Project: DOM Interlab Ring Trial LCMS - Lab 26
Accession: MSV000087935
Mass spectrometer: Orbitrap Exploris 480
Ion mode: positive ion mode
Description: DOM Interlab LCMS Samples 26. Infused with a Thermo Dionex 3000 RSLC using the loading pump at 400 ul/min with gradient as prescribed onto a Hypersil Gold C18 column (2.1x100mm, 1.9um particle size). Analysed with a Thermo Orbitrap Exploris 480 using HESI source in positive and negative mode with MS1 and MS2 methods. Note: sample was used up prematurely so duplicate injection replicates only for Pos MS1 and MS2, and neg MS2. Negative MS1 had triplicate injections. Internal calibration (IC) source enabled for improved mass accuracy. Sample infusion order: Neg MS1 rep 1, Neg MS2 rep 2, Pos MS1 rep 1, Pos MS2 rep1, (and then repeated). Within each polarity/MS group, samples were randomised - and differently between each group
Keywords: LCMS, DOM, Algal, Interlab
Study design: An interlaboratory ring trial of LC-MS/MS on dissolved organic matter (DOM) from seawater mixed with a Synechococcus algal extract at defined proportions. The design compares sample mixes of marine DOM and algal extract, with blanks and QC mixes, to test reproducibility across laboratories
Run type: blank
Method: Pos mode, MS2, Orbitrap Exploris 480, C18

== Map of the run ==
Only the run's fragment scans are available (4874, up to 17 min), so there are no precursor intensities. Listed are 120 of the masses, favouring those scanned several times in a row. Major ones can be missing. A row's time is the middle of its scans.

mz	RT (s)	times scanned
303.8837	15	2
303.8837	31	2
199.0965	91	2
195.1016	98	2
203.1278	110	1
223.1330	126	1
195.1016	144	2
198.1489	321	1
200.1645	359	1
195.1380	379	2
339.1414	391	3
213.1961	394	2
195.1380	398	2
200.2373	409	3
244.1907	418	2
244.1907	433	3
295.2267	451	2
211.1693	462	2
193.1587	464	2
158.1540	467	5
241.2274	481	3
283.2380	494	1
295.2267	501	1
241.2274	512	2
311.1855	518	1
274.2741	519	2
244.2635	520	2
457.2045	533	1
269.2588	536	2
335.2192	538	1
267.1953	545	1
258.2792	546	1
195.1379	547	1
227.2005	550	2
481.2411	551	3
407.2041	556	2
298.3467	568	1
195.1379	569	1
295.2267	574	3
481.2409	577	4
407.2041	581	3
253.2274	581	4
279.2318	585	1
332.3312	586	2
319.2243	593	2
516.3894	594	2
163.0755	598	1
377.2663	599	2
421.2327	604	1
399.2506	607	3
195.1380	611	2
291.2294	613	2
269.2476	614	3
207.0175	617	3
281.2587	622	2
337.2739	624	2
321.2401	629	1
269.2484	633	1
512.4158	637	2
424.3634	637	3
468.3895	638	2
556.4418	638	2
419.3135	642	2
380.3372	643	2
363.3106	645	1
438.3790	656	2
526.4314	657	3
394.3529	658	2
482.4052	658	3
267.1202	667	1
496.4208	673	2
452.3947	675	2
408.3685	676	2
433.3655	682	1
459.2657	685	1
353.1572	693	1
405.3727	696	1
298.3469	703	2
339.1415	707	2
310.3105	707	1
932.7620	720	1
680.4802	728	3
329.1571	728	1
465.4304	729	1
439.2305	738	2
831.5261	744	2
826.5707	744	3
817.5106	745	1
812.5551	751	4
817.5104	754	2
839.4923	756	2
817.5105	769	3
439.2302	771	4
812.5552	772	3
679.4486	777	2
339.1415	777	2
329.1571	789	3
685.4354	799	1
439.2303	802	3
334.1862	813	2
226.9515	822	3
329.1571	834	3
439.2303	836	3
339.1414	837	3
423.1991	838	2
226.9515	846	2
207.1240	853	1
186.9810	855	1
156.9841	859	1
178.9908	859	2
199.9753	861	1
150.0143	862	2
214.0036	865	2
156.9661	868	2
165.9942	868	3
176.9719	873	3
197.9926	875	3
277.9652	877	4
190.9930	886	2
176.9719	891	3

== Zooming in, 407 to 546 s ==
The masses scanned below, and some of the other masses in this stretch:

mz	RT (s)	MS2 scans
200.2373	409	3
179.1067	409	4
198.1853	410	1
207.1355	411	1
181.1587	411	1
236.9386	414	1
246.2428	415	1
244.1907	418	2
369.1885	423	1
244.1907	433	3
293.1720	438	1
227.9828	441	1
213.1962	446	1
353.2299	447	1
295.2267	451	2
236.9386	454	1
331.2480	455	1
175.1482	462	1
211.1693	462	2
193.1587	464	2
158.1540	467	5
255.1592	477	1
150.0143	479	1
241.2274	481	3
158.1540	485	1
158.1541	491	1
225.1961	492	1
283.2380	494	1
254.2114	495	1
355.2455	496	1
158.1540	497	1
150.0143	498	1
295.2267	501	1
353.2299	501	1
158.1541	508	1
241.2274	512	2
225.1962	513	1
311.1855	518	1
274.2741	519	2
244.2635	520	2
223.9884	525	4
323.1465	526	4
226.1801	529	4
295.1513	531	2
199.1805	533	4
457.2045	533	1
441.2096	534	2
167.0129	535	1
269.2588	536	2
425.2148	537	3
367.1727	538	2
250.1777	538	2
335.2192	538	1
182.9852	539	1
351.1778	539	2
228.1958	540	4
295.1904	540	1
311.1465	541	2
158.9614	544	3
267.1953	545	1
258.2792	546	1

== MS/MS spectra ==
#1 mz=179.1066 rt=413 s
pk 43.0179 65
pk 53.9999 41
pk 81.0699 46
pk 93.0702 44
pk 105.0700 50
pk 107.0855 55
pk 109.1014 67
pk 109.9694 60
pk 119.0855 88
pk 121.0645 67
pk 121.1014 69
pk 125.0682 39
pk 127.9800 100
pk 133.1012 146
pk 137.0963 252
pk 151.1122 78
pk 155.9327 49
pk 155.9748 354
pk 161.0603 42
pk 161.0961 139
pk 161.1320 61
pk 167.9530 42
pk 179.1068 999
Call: The ion is C11H15O2+. (p = 1.00).
Assigned peaks: 43.0179 C2H3O+ | 81.0699 C6H9+ (C5H6O2 lost) | 93.0702 C7H9+ (C4H6O2 lost) | 105.0700 C8H9+ (C3H6O2 lost) | 107.0855 C8H11+ (C3H4O2 lost) | 109.1014 C8H13+ (C3H2O2 lost) | 119.0855 C9H11+ (C2H4O2 lost) | 121.0645 C8H9O+ (C3H6O lost) | 121.1014 C9H13+ (C2H2O2 lost) | 133.1012 C10H13+ (CH2O2 lost) | 137.0963 C9H13O+ (C2H2O lost) | 151.1122 C10H15O+ (CO lost) | 161.0961 C11H13O+ (H2O lost) | 179.1068 C11H15O2+ (precursor)

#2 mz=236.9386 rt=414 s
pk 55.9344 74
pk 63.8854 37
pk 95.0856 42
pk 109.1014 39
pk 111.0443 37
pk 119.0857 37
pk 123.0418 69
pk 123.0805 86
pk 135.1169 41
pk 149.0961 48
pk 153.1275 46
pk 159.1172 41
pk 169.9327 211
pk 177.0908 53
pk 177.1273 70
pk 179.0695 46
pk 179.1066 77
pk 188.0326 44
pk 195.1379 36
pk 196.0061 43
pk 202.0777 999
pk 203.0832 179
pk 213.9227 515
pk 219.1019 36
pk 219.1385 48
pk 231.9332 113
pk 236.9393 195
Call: Likely inorganic or metal-containing ion. (p = 0.80)

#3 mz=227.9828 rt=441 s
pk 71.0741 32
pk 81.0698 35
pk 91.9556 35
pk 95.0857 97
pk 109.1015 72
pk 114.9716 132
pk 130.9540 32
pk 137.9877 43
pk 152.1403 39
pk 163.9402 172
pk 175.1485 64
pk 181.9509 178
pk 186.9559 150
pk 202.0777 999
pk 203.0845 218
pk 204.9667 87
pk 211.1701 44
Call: Likely inorganic or metal-containing ion. (p = 0.80)

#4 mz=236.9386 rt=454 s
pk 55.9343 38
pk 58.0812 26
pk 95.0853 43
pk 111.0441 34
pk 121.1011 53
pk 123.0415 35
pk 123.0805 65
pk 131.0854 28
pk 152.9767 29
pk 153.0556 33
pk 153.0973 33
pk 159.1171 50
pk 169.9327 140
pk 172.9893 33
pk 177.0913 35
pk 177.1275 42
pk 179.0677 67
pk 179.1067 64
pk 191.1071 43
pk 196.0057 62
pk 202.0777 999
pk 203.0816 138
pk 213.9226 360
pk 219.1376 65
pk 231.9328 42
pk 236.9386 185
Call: Likely inorganic or metal-containing ion. (p = 0.80)

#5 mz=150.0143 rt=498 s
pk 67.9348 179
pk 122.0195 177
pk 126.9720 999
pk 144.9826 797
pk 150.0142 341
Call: Likely inorganic or metal-containing ion. (p = 0.65)

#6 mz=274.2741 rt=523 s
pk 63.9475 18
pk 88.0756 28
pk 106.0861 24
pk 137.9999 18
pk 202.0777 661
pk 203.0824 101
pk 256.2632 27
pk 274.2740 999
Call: Best ion formula, uncertain: C16H36NO2+. The call may need more than this one scan.

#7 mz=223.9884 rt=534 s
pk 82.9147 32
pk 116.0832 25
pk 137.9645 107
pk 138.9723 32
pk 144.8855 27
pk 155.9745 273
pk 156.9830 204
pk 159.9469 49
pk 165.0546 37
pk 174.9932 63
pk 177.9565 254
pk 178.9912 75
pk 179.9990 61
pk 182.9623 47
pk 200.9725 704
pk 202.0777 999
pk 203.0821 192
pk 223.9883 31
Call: Likely metal adduct ion. (p = 0.80)

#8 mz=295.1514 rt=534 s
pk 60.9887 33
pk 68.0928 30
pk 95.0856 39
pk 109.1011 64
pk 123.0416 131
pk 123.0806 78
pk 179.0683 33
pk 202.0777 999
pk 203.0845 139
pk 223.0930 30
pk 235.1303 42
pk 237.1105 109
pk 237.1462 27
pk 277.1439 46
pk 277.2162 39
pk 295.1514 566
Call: Likely magnesium adduct ion: MgC16H24O2Na+. (p = 0.56)

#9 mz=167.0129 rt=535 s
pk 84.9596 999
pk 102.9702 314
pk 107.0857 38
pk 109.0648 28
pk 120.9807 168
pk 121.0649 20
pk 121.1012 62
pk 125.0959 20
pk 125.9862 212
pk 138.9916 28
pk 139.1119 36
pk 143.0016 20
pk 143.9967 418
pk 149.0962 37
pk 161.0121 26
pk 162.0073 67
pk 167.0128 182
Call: Likely inorganic or metal-containing ion. (p = 0.80)

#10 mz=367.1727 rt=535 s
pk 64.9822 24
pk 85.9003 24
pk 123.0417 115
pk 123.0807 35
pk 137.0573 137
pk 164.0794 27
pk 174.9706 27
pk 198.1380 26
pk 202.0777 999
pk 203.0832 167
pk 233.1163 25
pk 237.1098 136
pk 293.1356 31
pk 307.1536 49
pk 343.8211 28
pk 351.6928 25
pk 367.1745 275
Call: Best ion formula, uncertain: C17H28NaO7+. A better scan would help confirm this.

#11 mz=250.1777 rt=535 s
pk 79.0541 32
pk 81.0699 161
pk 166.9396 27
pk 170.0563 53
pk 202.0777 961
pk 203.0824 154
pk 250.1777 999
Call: The ion is C13H25NNaO2+. Another ion of the same compound would help confirm this.

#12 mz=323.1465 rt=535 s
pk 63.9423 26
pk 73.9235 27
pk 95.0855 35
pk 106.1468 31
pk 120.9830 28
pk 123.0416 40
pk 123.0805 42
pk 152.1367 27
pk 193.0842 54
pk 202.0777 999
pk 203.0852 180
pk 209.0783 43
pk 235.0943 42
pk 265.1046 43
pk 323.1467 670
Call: The ion is C15H24NaO6+. Another ion of the same compound would help confirm this. Some main peaks are unassigned, so the spectrum may be mixed.

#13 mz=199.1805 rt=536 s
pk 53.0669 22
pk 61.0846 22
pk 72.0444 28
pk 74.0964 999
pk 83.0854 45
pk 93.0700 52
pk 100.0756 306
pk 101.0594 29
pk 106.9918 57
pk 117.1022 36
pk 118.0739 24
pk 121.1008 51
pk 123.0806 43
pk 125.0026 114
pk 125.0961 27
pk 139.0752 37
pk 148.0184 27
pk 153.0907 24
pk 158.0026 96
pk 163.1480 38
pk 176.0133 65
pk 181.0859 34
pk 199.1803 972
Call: Tentatively 3-cyclohexyl-1,1-diethylurea, CCN(CC)C(=O)NC1CCCCC1 or a related isomer (C11H22N2O, [M+H]+). (p = 0.50). Likely class: Organic carbonic acids and derivatives.
Assigned peaks: 74.0964 C4H12N+ | 83.0854 C6H11+ | 93.0700 C7H9+ | 100.0756 C5H10NO+ (C6H13N lost) | 121.1008 C9H13+ | 199.1803 C11H23N2O+ (precursor)
Possible structures for C11H22N2O [M+H]+ (probability): 3-cyclohexyl-1,1-diethylurea, CCN(CC)C(=O)NC1CCCCC1: 0.47 | other: 0.53

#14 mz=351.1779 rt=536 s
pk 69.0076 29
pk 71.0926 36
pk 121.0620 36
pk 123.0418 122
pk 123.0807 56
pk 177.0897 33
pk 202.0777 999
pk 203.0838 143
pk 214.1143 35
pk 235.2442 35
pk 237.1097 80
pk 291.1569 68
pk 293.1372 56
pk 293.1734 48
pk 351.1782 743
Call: Best ion formula, uncertain: C17H28NaO6+.

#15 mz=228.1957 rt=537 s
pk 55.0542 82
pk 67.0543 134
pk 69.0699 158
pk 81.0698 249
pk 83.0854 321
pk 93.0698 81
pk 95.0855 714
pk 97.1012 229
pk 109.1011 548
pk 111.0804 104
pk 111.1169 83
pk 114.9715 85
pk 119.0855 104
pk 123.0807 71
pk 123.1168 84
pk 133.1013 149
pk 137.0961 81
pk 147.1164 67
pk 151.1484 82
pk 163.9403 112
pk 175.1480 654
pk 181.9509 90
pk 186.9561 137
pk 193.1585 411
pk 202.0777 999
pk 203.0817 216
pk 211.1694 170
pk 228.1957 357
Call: The ion is C13H26NO2+. (p = 1.00).
Assigned peaks: 55.0542 C4H7+ | 67.0543 C5H7+ | 69.0699 C5H9+ | 81.0698 C6H9+ | 83.0854 C6H11+ | 93.0698 C7H9+ | 95.0855 C7H11+ | 97.1012 C7H13+ | 109.1011 C8H13+ | 111.0804 C7H11O+ | 111.1169 C8H15+ | 119.0855 C9H11+ | 123.0807 C8H11O+ | 123.1168 C9H15+ | 133.1013 C10H13+ | 147.1164 C11H15+ | 151.1484 C11H19+ (C2H7NO2 lost) | 175.1480 C13H19+ (2 H2O + NH3 lost) | 193.1585 C13H21O+ (H2O + NH3 lost) | 211.1694 C13H23O2+ (NH3 lost) | 228.1957 C13H26NO2+ (precursor)

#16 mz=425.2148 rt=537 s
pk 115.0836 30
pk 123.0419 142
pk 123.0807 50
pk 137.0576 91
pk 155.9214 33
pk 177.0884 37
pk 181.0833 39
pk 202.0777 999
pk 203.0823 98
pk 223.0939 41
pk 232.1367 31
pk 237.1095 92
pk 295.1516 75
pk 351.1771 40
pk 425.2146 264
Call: Best ion formula, uncertain: C20H34NaO8+. The call may need more than this one scan. (p = 0.68).
Assigned peaks: 123.0419 C5H8NaO2+ | 123.0807 C8H11O+ | 137.0576 C6H10NaO2+ | 223.0939 C10H16NaO4+ | 237.1095 C11H18NaO4+ | 295.1516 C14H24NaO5+ | 351.1771 C17H28NaO6+ (C3H6O2 lost) | 425.2146 C20H34NaO8+ (precursor)

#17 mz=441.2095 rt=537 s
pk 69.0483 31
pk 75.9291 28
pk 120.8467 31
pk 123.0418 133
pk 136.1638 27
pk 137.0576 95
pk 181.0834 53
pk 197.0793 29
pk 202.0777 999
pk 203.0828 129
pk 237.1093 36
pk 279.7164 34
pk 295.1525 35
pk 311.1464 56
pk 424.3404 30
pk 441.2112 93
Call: Ranked ion formulas (unconfirmed): C20H34NaO9+ 0.60. If right, neutral C20H34O9, [M+Na]+. Under C20H34NaO9+: peaks explained: 311.1464 C14H24NaO6+, 181.0834 C8H14NaO3+, 137.0576 C6H10NaO2+, 123.0418 C5H8NaO2+. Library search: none.

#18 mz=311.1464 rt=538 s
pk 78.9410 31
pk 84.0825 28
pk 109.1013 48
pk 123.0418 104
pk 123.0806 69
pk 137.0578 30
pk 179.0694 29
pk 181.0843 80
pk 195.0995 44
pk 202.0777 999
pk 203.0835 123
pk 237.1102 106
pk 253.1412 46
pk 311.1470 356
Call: Best ion formula, uncertain: C14H24NaO6+. The call may need more than this one scan. Some main peaks are unassigned, so the spectrum may be mixed.

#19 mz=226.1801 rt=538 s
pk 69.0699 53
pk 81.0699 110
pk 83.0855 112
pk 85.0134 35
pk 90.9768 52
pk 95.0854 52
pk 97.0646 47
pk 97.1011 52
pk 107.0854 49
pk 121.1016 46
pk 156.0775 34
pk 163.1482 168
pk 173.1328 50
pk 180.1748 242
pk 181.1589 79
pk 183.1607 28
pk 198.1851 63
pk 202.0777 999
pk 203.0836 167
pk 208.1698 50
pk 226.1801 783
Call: The ion is C13H24NO2+.

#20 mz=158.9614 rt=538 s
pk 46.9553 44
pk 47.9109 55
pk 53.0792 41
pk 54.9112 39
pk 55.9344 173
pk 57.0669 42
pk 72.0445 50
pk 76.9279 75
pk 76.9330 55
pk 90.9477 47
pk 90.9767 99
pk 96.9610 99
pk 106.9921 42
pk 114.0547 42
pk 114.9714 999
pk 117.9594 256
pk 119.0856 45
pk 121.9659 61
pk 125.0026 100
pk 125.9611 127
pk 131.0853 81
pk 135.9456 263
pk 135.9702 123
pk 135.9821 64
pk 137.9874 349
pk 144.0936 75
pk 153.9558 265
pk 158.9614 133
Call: Likely salt cluster ion. (p = 0.80)

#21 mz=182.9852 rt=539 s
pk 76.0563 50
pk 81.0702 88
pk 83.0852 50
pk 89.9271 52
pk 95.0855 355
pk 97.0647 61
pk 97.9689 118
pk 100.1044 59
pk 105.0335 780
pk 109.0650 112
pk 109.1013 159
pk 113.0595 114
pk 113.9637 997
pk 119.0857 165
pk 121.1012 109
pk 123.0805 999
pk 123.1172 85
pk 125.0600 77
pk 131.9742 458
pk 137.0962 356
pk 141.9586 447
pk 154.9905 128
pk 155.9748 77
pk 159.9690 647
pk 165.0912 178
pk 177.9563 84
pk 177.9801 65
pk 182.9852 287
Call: Likely iron adduct ion: FeC5H7N2O2+. (p = 0.71)

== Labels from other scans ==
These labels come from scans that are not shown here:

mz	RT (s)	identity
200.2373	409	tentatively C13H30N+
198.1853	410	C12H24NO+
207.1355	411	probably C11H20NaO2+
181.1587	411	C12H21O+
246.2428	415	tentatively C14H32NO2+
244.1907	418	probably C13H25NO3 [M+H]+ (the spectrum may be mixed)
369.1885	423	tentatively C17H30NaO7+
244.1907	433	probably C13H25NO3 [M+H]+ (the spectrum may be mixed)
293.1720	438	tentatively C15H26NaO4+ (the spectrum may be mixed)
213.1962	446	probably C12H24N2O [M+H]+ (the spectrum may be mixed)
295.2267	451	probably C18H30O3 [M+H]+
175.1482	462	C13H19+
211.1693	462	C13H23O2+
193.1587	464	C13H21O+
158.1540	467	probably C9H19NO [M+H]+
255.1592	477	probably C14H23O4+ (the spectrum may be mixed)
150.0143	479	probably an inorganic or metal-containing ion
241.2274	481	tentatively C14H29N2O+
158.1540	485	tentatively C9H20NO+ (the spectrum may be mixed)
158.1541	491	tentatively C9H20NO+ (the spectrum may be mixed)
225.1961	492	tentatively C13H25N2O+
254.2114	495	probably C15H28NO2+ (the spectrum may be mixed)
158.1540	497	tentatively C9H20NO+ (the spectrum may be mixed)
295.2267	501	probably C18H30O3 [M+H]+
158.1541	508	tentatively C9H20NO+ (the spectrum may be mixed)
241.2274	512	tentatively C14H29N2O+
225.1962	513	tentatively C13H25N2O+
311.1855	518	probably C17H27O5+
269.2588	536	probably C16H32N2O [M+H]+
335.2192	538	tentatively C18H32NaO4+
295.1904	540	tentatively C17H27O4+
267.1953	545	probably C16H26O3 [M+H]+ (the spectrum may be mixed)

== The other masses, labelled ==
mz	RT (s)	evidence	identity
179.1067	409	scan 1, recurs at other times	C11H15O2+ (perhaps background, or a peak's tail)
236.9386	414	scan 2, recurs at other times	probably an inorganic or metal-containing ion (perhaps background, or a peak's tail)
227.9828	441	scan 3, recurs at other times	probably an inorganic or metal-containing ion (perhaps background, or a peak's tail)
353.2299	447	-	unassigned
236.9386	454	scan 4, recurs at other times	probably an inorganic or metal-containing ion (perhaps background, or a peak's tail)
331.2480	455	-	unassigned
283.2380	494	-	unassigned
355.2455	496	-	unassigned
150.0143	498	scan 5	probably an inorganic or metal-containing ion
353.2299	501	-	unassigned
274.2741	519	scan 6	tentatively C16H36NO2+
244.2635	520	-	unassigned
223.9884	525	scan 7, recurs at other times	probably a metal adduct ion (perhaps background, or a peak's tail)
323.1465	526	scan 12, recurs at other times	probably C15H24NaO6+ (the spectrum may be mixed) (perhaps background, or a peak's tail)
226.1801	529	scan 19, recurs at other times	probably C13H24NO2+ (perhaps background, or a peak's tail)
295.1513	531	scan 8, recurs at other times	probably a magnesium adduct ion (perhaps background, or a peak's tail)
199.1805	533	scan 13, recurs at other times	tentatively 3-cyclohexyl-1,1-diethylurea or an isomer, C11H22N2O [M+H]+ (perhaps background, or a peak's tail)
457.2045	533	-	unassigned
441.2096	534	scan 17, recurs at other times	unassigned (perhaps background, or a peak's tail)
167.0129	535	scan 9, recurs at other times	probably an inorganic or metal-containing ion (perhaps background, or a peak's tail)
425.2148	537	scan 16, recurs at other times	tentatively C20H34NaO8+ (perhaps background, or a peak's tail)
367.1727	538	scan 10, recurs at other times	tentatively C17H28NaO7+ (perhaps background, or a peak's tail)
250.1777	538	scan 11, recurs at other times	probably C13H25NNaO2+ (perhaps background, or a peak's tail)
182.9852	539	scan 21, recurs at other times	probably an iron adduct ion (perhaps background, or a peak's tail)
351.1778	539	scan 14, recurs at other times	tentatively C17H28NaO6+ (perhaps background, or a peak's tail)
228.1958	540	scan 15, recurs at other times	C13H26NO2+ (perhaps background, or a peak's tail)
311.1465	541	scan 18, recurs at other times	tentatively C14H24NaO6+ (the spectrum may be mixed) (perhaps background, or a peak's tail)
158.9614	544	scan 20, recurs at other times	probably a salt cluster ion (perhaps background, or a peak's tail)
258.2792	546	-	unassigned